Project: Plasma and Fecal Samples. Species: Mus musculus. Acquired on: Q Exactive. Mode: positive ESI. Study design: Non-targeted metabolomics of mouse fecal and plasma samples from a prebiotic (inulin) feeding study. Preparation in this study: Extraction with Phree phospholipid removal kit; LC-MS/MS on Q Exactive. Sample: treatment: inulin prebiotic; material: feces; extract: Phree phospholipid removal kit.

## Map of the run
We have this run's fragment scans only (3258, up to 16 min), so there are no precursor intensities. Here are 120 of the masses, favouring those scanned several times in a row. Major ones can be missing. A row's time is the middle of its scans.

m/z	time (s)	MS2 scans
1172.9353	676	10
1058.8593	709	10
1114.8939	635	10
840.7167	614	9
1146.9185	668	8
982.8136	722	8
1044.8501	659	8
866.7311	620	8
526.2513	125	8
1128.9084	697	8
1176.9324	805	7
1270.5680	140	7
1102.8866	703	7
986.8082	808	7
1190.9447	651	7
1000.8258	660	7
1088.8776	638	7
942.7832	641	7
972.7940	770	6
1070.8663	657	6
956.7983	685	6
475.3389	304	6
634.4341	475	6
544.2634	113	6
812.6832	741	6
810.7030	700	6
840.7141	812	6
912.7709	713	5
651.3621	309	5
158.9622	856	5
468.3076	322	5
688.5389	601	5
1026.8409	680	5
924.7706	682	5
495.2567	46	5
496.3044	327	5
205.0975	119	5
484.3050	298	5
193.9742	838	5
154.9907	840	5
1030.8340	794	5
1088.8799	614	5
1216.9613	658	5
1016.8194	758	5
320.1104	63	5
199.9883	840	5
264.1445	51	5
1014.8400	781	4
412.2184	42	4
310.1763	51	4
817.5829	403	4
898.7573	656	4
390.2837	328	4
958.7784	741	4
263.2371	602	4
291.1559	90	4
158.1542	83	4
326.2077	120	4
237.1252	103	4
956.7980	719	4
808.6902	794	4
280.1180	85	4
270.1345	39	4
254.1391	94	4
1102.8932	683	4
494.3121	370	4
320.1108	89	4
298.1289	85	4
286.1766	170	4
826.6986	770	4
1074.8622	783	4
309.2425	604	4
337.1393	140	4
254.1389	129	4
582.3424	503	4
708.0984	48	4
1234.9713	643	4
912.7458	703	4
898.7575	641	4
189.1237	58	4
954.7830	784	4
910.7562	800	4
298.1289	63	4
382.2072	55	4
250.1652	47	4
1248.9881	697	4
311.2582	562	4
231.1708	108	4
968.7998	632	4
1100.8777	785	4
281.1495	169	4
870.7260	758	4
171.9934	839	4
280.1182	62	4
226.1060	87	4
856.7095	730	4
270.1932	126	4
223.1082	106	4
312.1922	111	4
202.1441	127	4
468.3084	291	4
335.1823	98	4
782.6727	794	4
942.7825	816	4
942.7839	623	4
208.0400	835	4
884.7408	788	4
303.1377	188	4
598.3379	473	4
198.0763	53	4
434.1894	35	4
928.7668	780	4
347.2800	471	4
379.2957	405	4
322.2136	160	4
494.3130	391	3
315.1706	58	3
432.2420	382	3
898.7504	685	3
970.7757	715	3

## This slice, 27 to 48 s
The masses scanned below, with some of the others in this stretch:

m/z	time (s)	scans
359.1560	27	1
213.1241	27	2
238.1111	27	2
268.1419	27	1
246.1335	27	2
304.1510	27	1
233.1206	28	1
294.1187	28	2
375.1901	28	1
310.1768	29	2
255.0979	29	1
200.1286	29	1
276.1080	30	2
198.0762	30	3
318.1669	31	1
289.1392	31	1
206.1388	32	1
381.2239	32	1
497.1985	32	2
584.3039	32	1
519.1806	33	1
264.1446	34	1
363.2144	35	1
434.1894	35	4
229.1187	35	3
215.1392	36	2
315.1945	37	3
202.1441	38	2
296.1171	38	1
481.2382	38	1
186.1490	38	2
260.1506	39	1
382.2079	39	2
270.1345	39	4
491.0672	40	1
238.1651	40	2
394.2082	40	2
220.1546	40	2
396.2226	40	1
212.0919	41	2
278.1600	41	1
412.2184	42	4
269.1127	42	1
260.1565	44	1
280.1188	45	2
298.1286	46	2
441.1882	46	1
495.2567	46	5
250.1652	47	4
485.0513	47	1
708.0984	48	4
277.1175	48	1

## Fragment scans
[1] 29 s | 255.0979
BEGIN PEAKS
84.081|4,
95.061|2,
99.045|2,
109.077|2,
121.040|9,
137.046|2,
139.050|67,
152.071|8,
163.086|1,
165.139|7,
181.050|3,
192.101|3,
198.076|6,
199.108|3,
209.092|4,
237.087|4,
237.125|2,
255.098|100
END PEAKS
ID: Ion formula C11H15N2O5+; adduct and structure open. Confidence 1.00.
Assigned peaks:
  84.081 C5H10N+
  121.040 C6H5N2O+
  139.050 C6H7N2O2+
  152.071 C8H10NO2+
  181.050 C9H9O4+
  198.076 C9H12NO4+
  199.108 C9H15N2O3+
  209.092 C10H13N2O3+
  237.087 C11H13N2O4+
  255.098 C11H15N2O5+ (precursor)

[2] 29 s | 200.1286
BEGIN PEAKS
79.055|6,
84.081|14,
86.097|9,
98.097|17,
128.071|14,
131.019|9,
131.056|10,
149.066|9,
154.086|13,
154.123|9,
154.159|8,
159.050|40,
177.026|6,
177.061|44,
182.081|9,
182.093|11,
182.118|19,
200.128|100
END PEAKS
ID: Best ion formula, uncertain: C10H18NO3+.

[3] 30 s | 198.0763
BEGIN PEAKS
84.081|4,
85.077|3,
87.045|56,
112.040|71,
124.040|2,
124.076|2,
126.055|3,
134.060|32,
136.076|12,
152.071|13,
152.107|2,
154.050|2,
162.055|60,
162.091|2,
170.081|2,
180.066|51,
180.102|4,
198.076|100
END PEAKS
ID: Ion formula C9H12NO4+; adduct and structure open. Confidence 0.99.
Assigned peaks:
  84.081 C5H10N+
  87.045 C4H7O2+
  112.040 C5H6NO2+
  134.060 C8H8NO+
  136.076 C8H10NO+
  152.071 C8H10NO2+
  162.055 C9H8NO2+
  180.066 C9H10NO3+
  198.076 C9H12NO4+ (precursor)

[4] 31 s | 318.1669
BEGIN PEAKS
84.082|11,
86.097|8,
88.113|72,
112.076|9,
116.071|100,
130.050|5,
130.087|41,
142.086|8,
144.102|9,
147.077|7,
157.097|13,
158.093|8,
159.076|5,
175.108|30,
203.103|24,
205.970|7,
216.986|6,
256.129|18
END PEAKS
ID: Tentatively Thr-Thr-Pro, CC(O)C(N)C(=O)NC(C(=O)N1CCCC1C(=O)O)C(C)O or a related isomer (C13H23N3O6, [M+H]+). Confidence 0.50. Likely class: Carboxylic acids and derivatives.
Assigned peaks:
  84.082 C5H10N+
  86.097 C5H12N+
  88.113 C5H14N+
  112.076 C6H10NO+
  116.071 C5H10NO2+
  130.050 C5H8NO3+
  130.087 C6H12NO2+
  142.086 C7H12NO2+
  144.102 C7H14NO2+
  147.077 C5H11N2O3+
  157.097 C7H13N2O2+
  158.093 C6H12N3O2+
  159.076 C6H11N2O3+
  175.108 C7H15N2O3+
  203.103 C8H15N2O4+
  256.129 C11H18N3O4+
Structure candidates for C13H23N3O6 [M+H]+, most likely first:
  Thr-Thr-Pro, CC(O)C(N)C(=O)NC(C(=O)N1CCCC1C(=O)O)C(C)O, p=21%
  not listed, p=79%

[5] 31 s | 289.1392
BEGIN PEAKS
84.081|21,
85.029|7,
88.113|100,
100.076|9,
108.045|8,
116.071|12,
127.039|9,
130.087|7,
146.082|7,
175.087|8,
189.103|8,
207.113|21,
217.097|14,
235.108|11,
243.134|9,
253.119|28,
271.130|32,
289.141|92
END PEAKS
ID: C12H21N2O6+; most likely C12H20N2O6 as [M+H]+. No structure assigned. Confidence 0.89.
Assigned peaks:
  84.081 C5H10N+
  85.029 C4H5O2+
  88.113 C5H14N+
  100.076 C5H10NO+
  108.045 C6H6NO+
  116.071 C5H10NO2+
  127.039 C6H7O3+
  130.087 C6H12NO2+
  146.082 C6H12NO3+
  175.087 C10H11N2O+
  189.103 C11H13N2O+
  207.113 C11H15N2O2+
  217.097 C12H13N2O2+
  235.108 C12H15N2O3+
  243.134 C11H19N2O4+
  253.119 C12H17N2O4+
  271.130 C12H19N2O5+
  289.141 C12H21N2O6+ (precursor)
Structure candidates for C12H20N2O6 [M+H]+, most likely first:
  4-[6-(2,3,4-trihydroxybutyl)pyrazin-2-yl]butane-1,2,3-triol, OCC(O)C(O)Cc1cncc(CC(O)C(O)CO)n1, p=7%
  4-[5-(2,3,4-trihydroxybutyl)pyrazin-2-yl]butane-1,2,3-triol, OCC(O)C(O)Cc1cnc(CC(O)C(O)CO)cn1 (in silico), p=5%
  not listed, p=88%

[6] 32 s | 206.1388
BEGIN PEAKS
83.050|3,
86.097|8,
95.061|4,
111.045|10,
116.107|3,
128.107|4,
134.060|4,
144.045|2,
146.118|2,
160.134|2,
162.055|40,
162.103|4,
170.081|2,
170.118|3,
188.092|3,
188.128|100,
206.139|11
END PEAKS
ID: C9H20NO4+; most likely C9H19NO4 as [M+H]+. No structure assigned. Confidence 0.96.
Assigned peaks:
  86.097 C5H12N+
  111.045 C6H7O2+
  128.107 C7H14NO+
  188.128 C9H18NO3+
  206.139 C9H20NO4+ (precursor)

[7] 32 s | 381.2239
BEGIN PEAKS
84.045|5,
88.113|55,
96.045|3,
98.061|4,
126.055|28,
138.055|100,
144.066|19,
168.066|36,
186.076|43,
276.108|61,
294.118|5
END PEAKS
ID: Low-mass fragments fit 144.066 C6H10NO3+, 138.055 C7H8NO2+, 126.055 C6H8NO2+, 88.113 C5H14N+, 84.045 C4H6NO+.

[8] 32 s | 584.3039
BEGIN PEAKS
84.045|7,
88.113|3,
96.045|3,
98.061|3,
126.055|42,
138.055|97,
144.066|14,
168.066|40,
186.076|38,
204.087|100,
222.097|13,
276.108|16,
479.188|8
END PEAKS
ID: Low-mass fragments fit 144.066 C6H10NO3+, 138.055 C7H8NO2+, 126.055 C6H8NO2+, 84.045 C4H6NO+. Candidate ion formulas, none certain: C27H47NNaO11+ 0.26.

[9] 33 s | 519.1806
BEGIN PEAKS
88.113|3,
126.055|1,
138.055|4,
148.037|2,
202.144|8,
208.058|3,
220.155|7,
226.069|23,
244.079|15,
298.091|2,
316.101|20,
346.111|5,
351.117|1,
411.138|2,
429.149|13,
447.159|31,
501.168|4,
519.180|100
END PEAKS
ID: [M+Na]+ of C19H32N2O13, probably (NAG)(NAM)-None, CC(=O)NC1C(OC2C(CO)OC(O)C(NC(C)=O)C2OC(C)C(=O)O)OC(CO)C(O)C1O. Confidence 0.74. Likely class: Organooxygen compounds.
Assigned peaks:
  88.113 C5H14N+
  138.055 C7H8NO2+
  148.037 C6H7NNaO2+
  202.144 C10H20NO3+
  208.058 C8H11NNaO4+
  220.155 C10H22NO4+
  226.069 C8H13NNaO5+
  244.079 C8H15NNaO6+
  298.091 C11H17NNaO7+
  316.101 C11H19NNaO8+
  346.111 C12H21NNaO9+
  351.117 C14H20N2NaO7+
  411.138 C16H24N2NaO9+
  429.149 C16H26N2NaO10+
  447.159 C16H28N2NaO11+
  501.168 C19H30N2NaO12+
  519.180 C19H32N2NaO13+ (precursor)
Structure candidates for C19H32N2O13 [M+Na]+, most likely first:
  (NAG)(NAM)-None, CC(=O)NC1C(OC2C(CO)OC(O)C(NC(C)=O)C2OC(C)C(=O)O)OC(CO)C(O)C1O, p=74%
  CC(=O)NC(C=O)C(OC(C)C(=O)O)C(OC1OC(CO)C(O)C(O)C1NC(C)=O)C(O)CO, p=10%
  beta-MurNAc-(1->4)-GlcpNAc, CC(=O)NC1C(O)OC(CO)C(OC2OC(CO)C(O)C(OC(C)C(=O)O)C2NC(C)=O)C1O, p=3%
  not listed, p=13%

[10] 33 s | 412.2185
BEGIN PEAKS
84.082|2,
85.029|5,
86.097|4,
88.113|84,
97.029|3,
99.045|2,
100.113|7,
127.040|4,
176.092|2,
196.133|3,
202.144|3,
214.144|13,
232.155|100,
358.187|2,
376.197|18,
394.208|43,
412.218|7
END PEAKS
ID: Best ion formula, uncertain: C17H34NO10+. Confidence 0.82. Likely class: Organooxygen compounds.
Assigned peaks:
  85.029 C4H5O2+
  88.113 C5H14N+
  100.113 C6H14N+
  127.040 C6H7O3+
  214.144 C11H20NO3+
  232.155 C11H22NO4+
  376.197 C17H30NO8+
  394.208 C17H32NO9+
  412.218 C17H34NO10+ (precursor)

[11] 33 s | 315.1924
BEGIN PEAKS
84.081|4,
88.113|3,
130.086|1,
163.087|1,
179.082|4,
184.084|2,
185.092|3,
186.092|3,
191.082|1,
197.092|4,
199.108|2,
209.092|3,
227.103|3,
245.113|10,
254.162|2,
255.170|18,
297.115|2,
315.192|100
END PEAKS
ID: Low-mass fragments fit 130.086 C6H12NO2+, 88.113 C5H14N+, 84.081 C5H10N+. Possible markers: 84.081 (lysine or pipecolate immonium). Candidate ion formulas, none certain: C15H27N2O5+ 0.16.

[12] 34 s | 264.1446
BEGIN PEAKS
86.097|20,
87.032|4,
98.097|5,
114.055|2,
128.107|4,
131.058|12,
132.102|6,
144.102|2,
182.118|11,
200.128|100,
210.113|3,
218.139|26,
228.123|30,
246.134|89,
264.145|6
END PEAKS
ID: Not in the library, but it fragments like a known compound (CC(C)CC(NC(C=O)C(O)C(O)C(O)CO)C(=O)O) offset by -30.0106 = -CH2O. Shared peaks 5, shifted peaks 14. Ion C11H22NO6+, neutral C11H21NO6. Treat the relationship as a lead only.
Assigned peaks:
  86.097 C5H12N+
  98.097 C6H12N+
  114.055 C5H8NO2+
  128.107 C7H14NO+
  132.102 C6H14NO2+
  144.102 C7H14NO2+
  182.118 C10H16NO2+
  200.128 C10H18NO3+
  210.113 C11H16NO3+
  218.139 C10H20NO4+
  228.123 C11H18NO4+
  246.134 C11H20NO5+
  264.145 C11H22NO6+ (precursor)

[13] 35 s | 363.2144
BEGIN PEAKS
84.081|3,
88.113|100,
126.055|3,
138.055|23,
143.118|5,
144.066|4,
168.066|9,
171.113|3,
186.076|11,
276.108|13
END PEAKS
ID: Low-mass fragments fit 138.055 C7H8NO2+, 88.113 C5H14N+. Candidate ion formulas, none certain: C16H31N2O7+ 0.08.

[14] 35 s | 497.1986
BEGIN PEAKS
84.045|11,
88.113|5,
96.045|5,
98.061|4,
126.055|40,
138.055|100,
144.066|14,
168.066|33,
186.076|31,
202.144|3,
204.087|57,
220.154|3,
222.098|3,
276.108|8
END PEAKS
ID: Comes out with scan 9, and the two masses fit one molecule, C19H32N2O13, as [M+Na]+ there and [M+H]+ here. C19H32N2O13, seen as [M+H]+. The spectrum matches (NAG)(NAM)-None, CC(=O)NC1C(OC2C(CO)OC(O)C(NC(C)=O)C2OC(C)C(=O)O)OC(CO)C(O)C1O (MSI level 2). Stereochemistry is not determined. (Organic oxygen compounds / Organooxygen compounds).
Assigned peaks:
  84.045 C4H6NO+
  98.061 C5H8NO+
  126.055 C6H8NO2+
  138.055 C7H8NO2+
  144.066 C6H10NO3+
  168.066 C8H10NO3+
  186.076 C8H12NO4+
  204.087 C8H14NO5+ HexNAc oxonium
  276.108 C11H18NO7+ from *C1C(CO)OC(O)C(NC(C)=O)C1OC(C)C(=O)O

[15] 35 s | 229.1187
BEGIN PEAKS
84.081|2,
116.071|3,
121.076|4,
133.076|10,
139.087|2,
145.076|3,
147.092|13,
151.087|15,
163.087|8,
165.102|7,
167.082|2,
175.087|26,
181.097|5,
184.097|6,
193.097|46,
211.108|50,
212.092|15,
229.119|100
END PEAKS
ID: C10H17N2O4+; most likely C10H16N2O4 as [M+H]+. No structure assigned. Confidence 1.00. Likely class: Diazines.
Assigned peaks:
  84.081 C5H10N+
  116.071 C5H10NO2+
  121.076 C7H9N2+
  133.076 C8H9N2+
  145.076 C9H9N2+
  147.092 C9H11N2+
  151.087 C8H11N2O+
  163.087 C9H11N2O+
  165.102 C9H13N2O+
  167.082 C8H11N2O2+
  175.087 C10H11N2O+
  181.097 C9H13N2O2+
  184.097 C9H14NO3+
  193.097 C10H13N2O2+
  211.108 C10H15N2O3+
  212.092 C10H14NO4+
  229.119 C10H17N2O4+ (precursor)

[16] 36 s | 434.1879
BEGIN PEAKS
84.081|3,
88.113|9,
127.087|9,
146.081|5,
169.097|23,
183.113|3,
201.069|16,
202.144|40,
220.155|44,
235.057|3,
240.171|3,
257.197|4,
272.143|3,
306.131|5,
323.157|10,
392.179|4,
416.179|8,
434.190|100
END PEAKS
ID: C17H32N5O4S2+; most likely C17H31N5O4S2 as [M+H]+. No structure assigned. This scan alone may not settle the call. Confidence 0.75.
Assigned peaks:
  84.081 C5H10N+
  88.113 C5H14N+
  127.087 C6H11N2O+
  146.081 C6H12NO3+
  169.097 C8H13N2O2+
  183.113 C9H15N2O2+
  202.144 C10H20NO3+
  220.155 C10H22NO4+
  240.171 C12H22N3O2+
  257.197 C12H25N4O2+
  272.143 C12H22N3O2S+
  306.131 C12H24N3O2S2+
  323.157 C12H27N4O2S2+
  392.179 C15H30N5O3S2+
  416.179 C17H30N5O3S2+
  434.190 C17H32N5O4S2+ (precursor)

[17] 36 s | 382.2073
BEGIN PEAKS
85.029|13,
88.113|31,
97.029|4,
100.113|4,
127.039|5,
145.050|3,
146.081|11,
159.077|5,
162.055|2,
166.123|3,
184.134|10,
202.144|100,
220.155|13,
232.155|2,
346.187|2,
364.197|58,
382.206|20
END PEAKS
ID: C16H32NO9+; most likely C16H31NO9 as [M+H]+. No structure assigned. Confidence 0.93. Likely class: Organooxygen compounds.
Assigned peaks:
  85.029 C4H5O2+
  88.113 C5H14N+
  127.039 C6H7O3+
  146.081 C6H12NO3+
  184.134 C10H18NO2+
  202.144 C10H20NO3+
  220.155 C10H22NO4+
  364.197 C16H30NO8+
  382.206 C16H32NO9+ (precursor)

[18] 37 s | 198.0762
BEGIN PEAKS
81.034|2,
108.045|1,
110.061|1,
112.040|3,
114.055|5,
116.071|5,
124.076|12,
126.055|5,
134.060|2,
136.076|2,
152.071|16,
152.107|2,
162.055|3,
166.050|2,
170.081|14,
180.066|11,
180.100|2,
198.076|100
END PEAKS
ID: Ion formula C9H12NO4+; adduct and structure open. Confidence 1.00.
Assigned peaks:
  81.034 C5H5O+
  108.045 C6H6NO+
  110.061 C6H8NO+
  112.040 C5H6NO2+
  114.055 C5H8NO2+
  116.071 C5H10NO2+
  124.076 C7H10NO+
  126.055 C6H8NO2+
  134.060 C8H8NO+
  136.076 C8H10NO+
  152.071 C8H10NO2+
  162.055 C9H8NO2+
  166.050 C8H8NO3+
  170.081 C8H12NO3+
  180.066 C9H10NO3+
  198.076 C9H12NO4+ (precursor)

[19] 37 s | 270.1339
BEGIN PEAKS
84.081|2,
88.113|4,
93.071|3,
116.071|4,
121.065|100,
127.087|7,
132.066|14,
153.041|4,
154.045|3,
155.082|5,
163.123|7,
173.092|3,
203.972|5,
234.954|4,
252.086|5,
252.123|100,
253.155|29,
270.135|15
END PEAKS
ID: C13H20NO5+; most likely C13H19NO5 as [M+H]+. No structure assigned. Confidence 0.94.
Assigned peaks:
  88.113 C5H14N+
  121.065 C8H9O+
  132.066 C5H10NO3+
  252.123 C13H18NO4+
  270.135 C13H20NO5+ (precursor)

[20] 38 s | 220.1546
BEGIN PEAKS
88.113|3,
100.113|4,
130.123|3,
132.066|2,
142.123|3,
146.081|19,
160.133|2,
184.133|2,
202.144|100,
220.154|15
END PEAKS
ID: Ion formula C10H22NO4+; adduct and structure open. Confidence 1.00.
Assigned peaks:
  146.081 C6H12NO3+
  202.144 C10H20NO3+
  220.154 C10H22NO4+ (precursor)

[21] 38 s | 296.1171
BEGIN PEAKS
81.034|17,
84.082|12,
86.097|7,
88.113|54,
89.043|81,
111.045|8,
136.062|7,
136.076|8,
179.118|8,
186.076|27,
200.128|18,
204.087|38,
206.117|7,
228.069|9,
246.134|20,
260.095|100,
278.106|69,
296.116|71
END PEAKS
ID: Neutral losses: H2O to 278.106, 2 H2O to 260.095. Low-mass fragments fit 136.076 C8H10NO+, 136.062 C5H6N5+, 111.045 C6H7O2+, 88.113 C5H14N+, 86.097 C5H12N+, 84.082 C5H10N+, 81.034 C5H5O+. Candidate ion formulas, none certain: C11H22NO6S+ 0.17.

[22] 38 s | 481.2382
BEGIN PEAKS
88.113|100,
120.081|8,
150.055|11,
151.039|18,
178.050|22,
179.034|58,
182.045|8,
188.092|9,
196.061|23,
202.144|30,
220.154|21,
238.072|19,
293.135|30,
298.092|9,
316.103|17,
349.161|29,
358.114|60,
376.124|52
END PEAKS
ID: Low-mass fragments fit 120.081 C8H10N+, 88.113 C5H14N+.

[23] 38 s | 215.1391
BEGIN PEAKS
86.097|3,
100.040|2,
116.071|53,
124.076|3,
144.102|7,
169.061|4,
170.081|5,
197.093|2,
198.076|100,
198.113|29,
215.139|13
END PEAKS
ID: C10H19N2O3+; most likely C10H18N2O3 as [M+H]+. No structure assigned. Some main peaks are unassigned, so the spectrum may be mixed.

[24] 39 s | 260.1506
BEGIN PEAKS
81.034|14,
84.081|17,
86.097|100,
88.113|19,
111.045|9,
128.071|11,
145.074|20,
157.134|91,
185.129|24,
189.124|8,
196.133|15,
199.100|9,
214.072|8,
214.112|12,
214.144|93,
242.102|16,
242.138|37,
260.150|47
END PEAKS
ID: Best ion formula, uncertain: C12H22NO5+. This scan alone may not settle the call. Confidence 0.52.
Assigned peaks:
  81.034 C5H5O+
  84.081 C5H10N+
  86.097 C5H12N+
  88.113 C5H14N+
  111.045 C6H7O2+
  128.071 C6H10NO2+
  196.133 C11H18NO2+
  214.144 C11H20NO3+
  242.138 C12H20NO4+
  260.150 C12H22NO5+ (precursor)

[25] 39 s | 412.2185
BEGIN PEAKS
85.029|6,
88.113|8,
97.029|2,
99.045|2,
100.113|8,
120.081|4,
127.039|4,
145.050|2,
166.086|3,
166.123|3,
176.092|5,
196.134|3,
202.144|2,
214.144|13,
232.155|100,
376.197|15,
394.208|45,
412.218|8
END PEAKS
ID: Best ion formula, uncertain: C17H34NO10+. Confidence 0.82. Likely class: Organooxygen compounds.
Assigned peaks:
  85.029 C4H5O2+
  88.113 C5H14N+
  100.113 C6H14N+
  120.081 C8H10N+
  127.039 C6H7O3+
  176.092 C7H14NO4+
  214.144 C11H20NO3+
  232.155 C11H22NO4+
  376.197 C17H30NO8+
  394.208 C17H32NO9+
  412.218 C17H34NO10+ (precursor)

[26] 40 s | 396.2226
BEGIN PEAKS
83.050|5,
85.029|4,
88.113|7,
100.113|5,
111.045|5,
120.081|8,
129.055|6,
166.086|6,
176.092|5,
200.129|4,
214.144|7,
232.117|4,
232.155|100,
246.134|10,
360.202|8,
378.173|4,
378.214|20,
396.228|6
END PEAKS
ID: Level 4: C17H34NO9+.
Assigned peaks:
  83.050 C5H7O+
  88.113 C5H14N+
  100.113 C6H14N+
  111.045 C6H7O2+
  120.081 C8H10N+
  129.055 C6H9O3+
  166.086 C9H12NO2+
  176.092 C7H14NO4+
  214.144 C11H20NO3+
  232.117 C10H18NO5+
  232.155 C11H22NO4+
  246.134 C11H20NO5+
  360.202 C17H30NO7+
  378.214 C17H32NO8+
  396.228 C17H34NO9+ (precursor)

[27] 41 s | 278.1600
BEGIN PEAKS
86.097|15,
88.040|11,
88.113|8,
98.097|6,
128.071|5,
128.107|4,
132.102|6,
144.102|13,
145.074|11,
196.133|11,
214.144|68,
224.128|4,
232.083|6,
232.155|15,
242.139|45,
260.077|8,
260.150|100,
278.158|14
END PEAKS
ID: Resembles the [M+H]+ spectrum of a known compound (CC(C)CC(NC(C=O)C(O)C(O)C(O)CO)C(=O)O, m/z 294.1547); the precursor differs by -O. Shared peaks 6, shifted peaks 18. So [M+H]+ of C12H23NO6. The link is tentative.
Assigned peaks:
  86.097 C5H12N+
  128.071 C6H10NO2+
  128.107 C7H14NO+
  132.102 C6H14NO2+
  196.133 C11H18NO2+
  214.144 C11H20NO3+
  224.128 C12H18NO3+
  232.155 C11H22NO4+
  242.139 C12H20NO4+
  260.150 C12H22NO5+
  278.158 C12H24NO6+ (precursor)

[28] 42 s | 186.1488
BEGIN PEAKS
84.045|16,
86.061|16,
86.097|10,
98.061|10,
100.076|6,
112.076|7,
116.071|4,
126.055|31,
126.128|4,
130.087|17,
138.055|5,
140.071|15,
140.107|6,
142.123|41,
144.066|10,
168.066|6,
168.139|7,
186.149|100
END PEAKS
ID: Ion formula C10H20NO2+; adduct and structure open. Confidence 0.97.
Assigned peaks:
  84.045 C4H6NO+
  86.061 C4H8NO+
  86.097 C5H12N+
  98.061 C5H8NO+
  100.076 C5H10NO+
  112.076 C6H10NO+
  116.071 C5H10NO2+
  126.128 C8H16N+
  130.087 C6H12NO2+
  140.107 C8H14NO+
  142.123 C8H16NO+
  168.139 C10H18NO+
  186.149 C10H20NO2+ (precursor)

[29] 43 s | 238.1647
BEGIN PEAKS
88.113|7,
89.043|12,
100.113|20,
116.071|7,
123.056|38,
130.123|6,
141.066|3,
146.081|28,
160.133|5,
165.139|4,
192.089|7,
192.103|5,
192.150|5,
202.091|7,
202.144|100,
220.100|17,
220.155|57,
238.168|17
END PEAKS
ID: Ion formula C10H24NO5+; adduct and structure open. Another ion of the same compound would help confirm this. Confidence 0.93.
Assigned peaks:
  88.113 C5H14N+
  100.113 C6H14N+
  116.071 C5H10NO2+
  130.123 C7H16NO+
  160.133 C8H18NO2+
  202.144 C10H20NO3+
  220.155 C10H22NO4+
  238.168 C10H24NO5+ (precursor)

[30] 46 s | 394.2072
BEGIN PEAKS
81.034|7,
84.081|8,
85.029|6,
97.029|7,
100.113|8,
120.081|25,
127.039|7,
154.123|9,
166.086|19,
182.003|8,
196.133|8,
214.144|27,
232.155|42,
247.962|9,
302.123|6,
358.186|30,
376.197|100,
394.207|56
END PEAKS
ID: Formula only (level 4): ion C17H32NO9+; adduct uncertain.
Assigned peaks:
  81.034 C5H5O+
  84.081 C5H10N+
  85.029 C4H5O2+
  97.029 C5H5O2+
  100.113 C6H14N+
  120.081 C8H10N+
  127.039 C6H7O3+
  154.123 C9H16NO+
  166.086 C9H12NO2+
  196.133 C11H18NO2+
  214.144 C11H20NO3+
  232.155 C11H22NO4+
  358.186 C17H28NO7+
  376.197 C17H30NO8+
  394.207 C17H32NO9+ (precursor)

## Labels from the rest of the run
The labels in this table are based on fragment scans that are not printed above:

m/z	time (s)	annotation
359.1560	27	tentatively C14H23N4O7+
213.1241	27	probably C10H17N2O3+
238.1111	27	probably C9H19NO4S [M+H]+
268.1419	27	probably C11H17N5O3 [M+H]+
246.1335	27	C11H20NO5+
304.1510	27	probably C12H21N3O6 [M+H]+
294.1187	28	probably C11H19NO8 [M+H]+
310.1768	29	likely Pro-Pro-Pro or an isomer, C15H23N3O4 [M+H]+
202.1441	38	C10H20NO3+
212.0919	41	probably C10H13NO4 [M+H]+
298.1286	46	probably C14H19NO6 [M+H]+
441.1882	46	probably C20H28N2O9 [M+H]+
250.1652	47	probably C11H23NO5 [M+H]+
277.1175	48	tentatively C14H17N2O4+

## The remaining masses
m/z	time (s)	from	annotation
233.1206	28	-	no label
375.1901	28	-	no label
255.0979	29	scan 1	C11H15N2O5+
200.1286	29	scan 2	tentatively C10H18NO3+
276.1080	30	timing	probably [M+H-H2O]+ of the molecule that gives 294.1187 (C11H19NO8)
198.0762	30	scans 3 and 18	C9H12NO4+
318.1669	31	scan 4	tentatively Thr-Thr-Pro or an isomer, C13H23N3O6 [M+H]+
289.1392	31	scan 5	probably C12H20N2O6 [M+H]+
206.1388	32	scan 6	probably C9H19NO4 [M+H]+
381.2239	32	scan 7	no label
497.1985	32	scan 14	putatively (NAG)(NAM)-None, C19H32N2O13 [M+H]+
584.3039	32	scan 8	no label
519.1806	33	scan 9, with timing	probably [M+Na]+ of the molecule that gives 497.1985 (putatively (NAG)(NAM)-None)
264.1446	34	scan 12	C11H22NO6+
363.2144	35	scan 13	no label
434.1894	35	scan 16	probably C17H31N5O4S2 [M+H]+
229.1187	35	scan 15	probably C10H16N2O4 [M+H]+
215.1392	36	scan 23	probably C10H18N2O3 [M+H]+ (the spectrum may be mixed)
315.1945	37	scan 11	no label
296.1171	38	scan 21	no label
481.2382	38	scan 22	no label
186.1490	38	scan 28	C10H20NO2+
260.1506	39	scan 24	tentatively C12H22NO5+
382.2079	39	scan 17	probably C16H31NO9 [M+H]+
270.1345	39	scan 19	probably C13H19NO5 [M+H]+
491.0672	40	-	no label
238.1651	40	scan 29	probably C10H24NO5+
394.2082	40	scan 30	C17H32NO9+
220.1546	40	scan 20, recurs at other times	C10H22NO4+ (perhaps background, or a peak's tail)
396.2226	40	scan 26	C17H34NO9+
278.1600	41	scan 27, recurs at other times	probably C12H23NO6 [M+H]+ (perhaps background, or a peak's tail)
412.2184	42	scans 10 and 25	tentatively C17H34NO10+
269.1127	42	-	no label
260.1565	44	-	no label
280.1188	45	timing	probably [M+H-H2O]+ of the molecule that gives 298.1286 (C14H19NO6)
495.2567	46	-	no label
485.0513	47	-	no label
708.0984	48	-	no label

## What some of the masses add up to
- At 28 s, 2 masses probably come from one molecule, C11H19NO8: 294.1187 [M+H]+ and 276.1080 [M+H-H2O]+.
- At 32 s, 2 masses probably come from one molecule, putatively (NAG)(NAM)-None (C19H32N2O13): 497.1985 [M+H]+ and 519.1806 [M+Na]+.
- At 46 s, 2 masses probably come from one molecule, C14H19NO6: 298.1286 [M+H]+ and 280.1188 [M+H-H2O]+.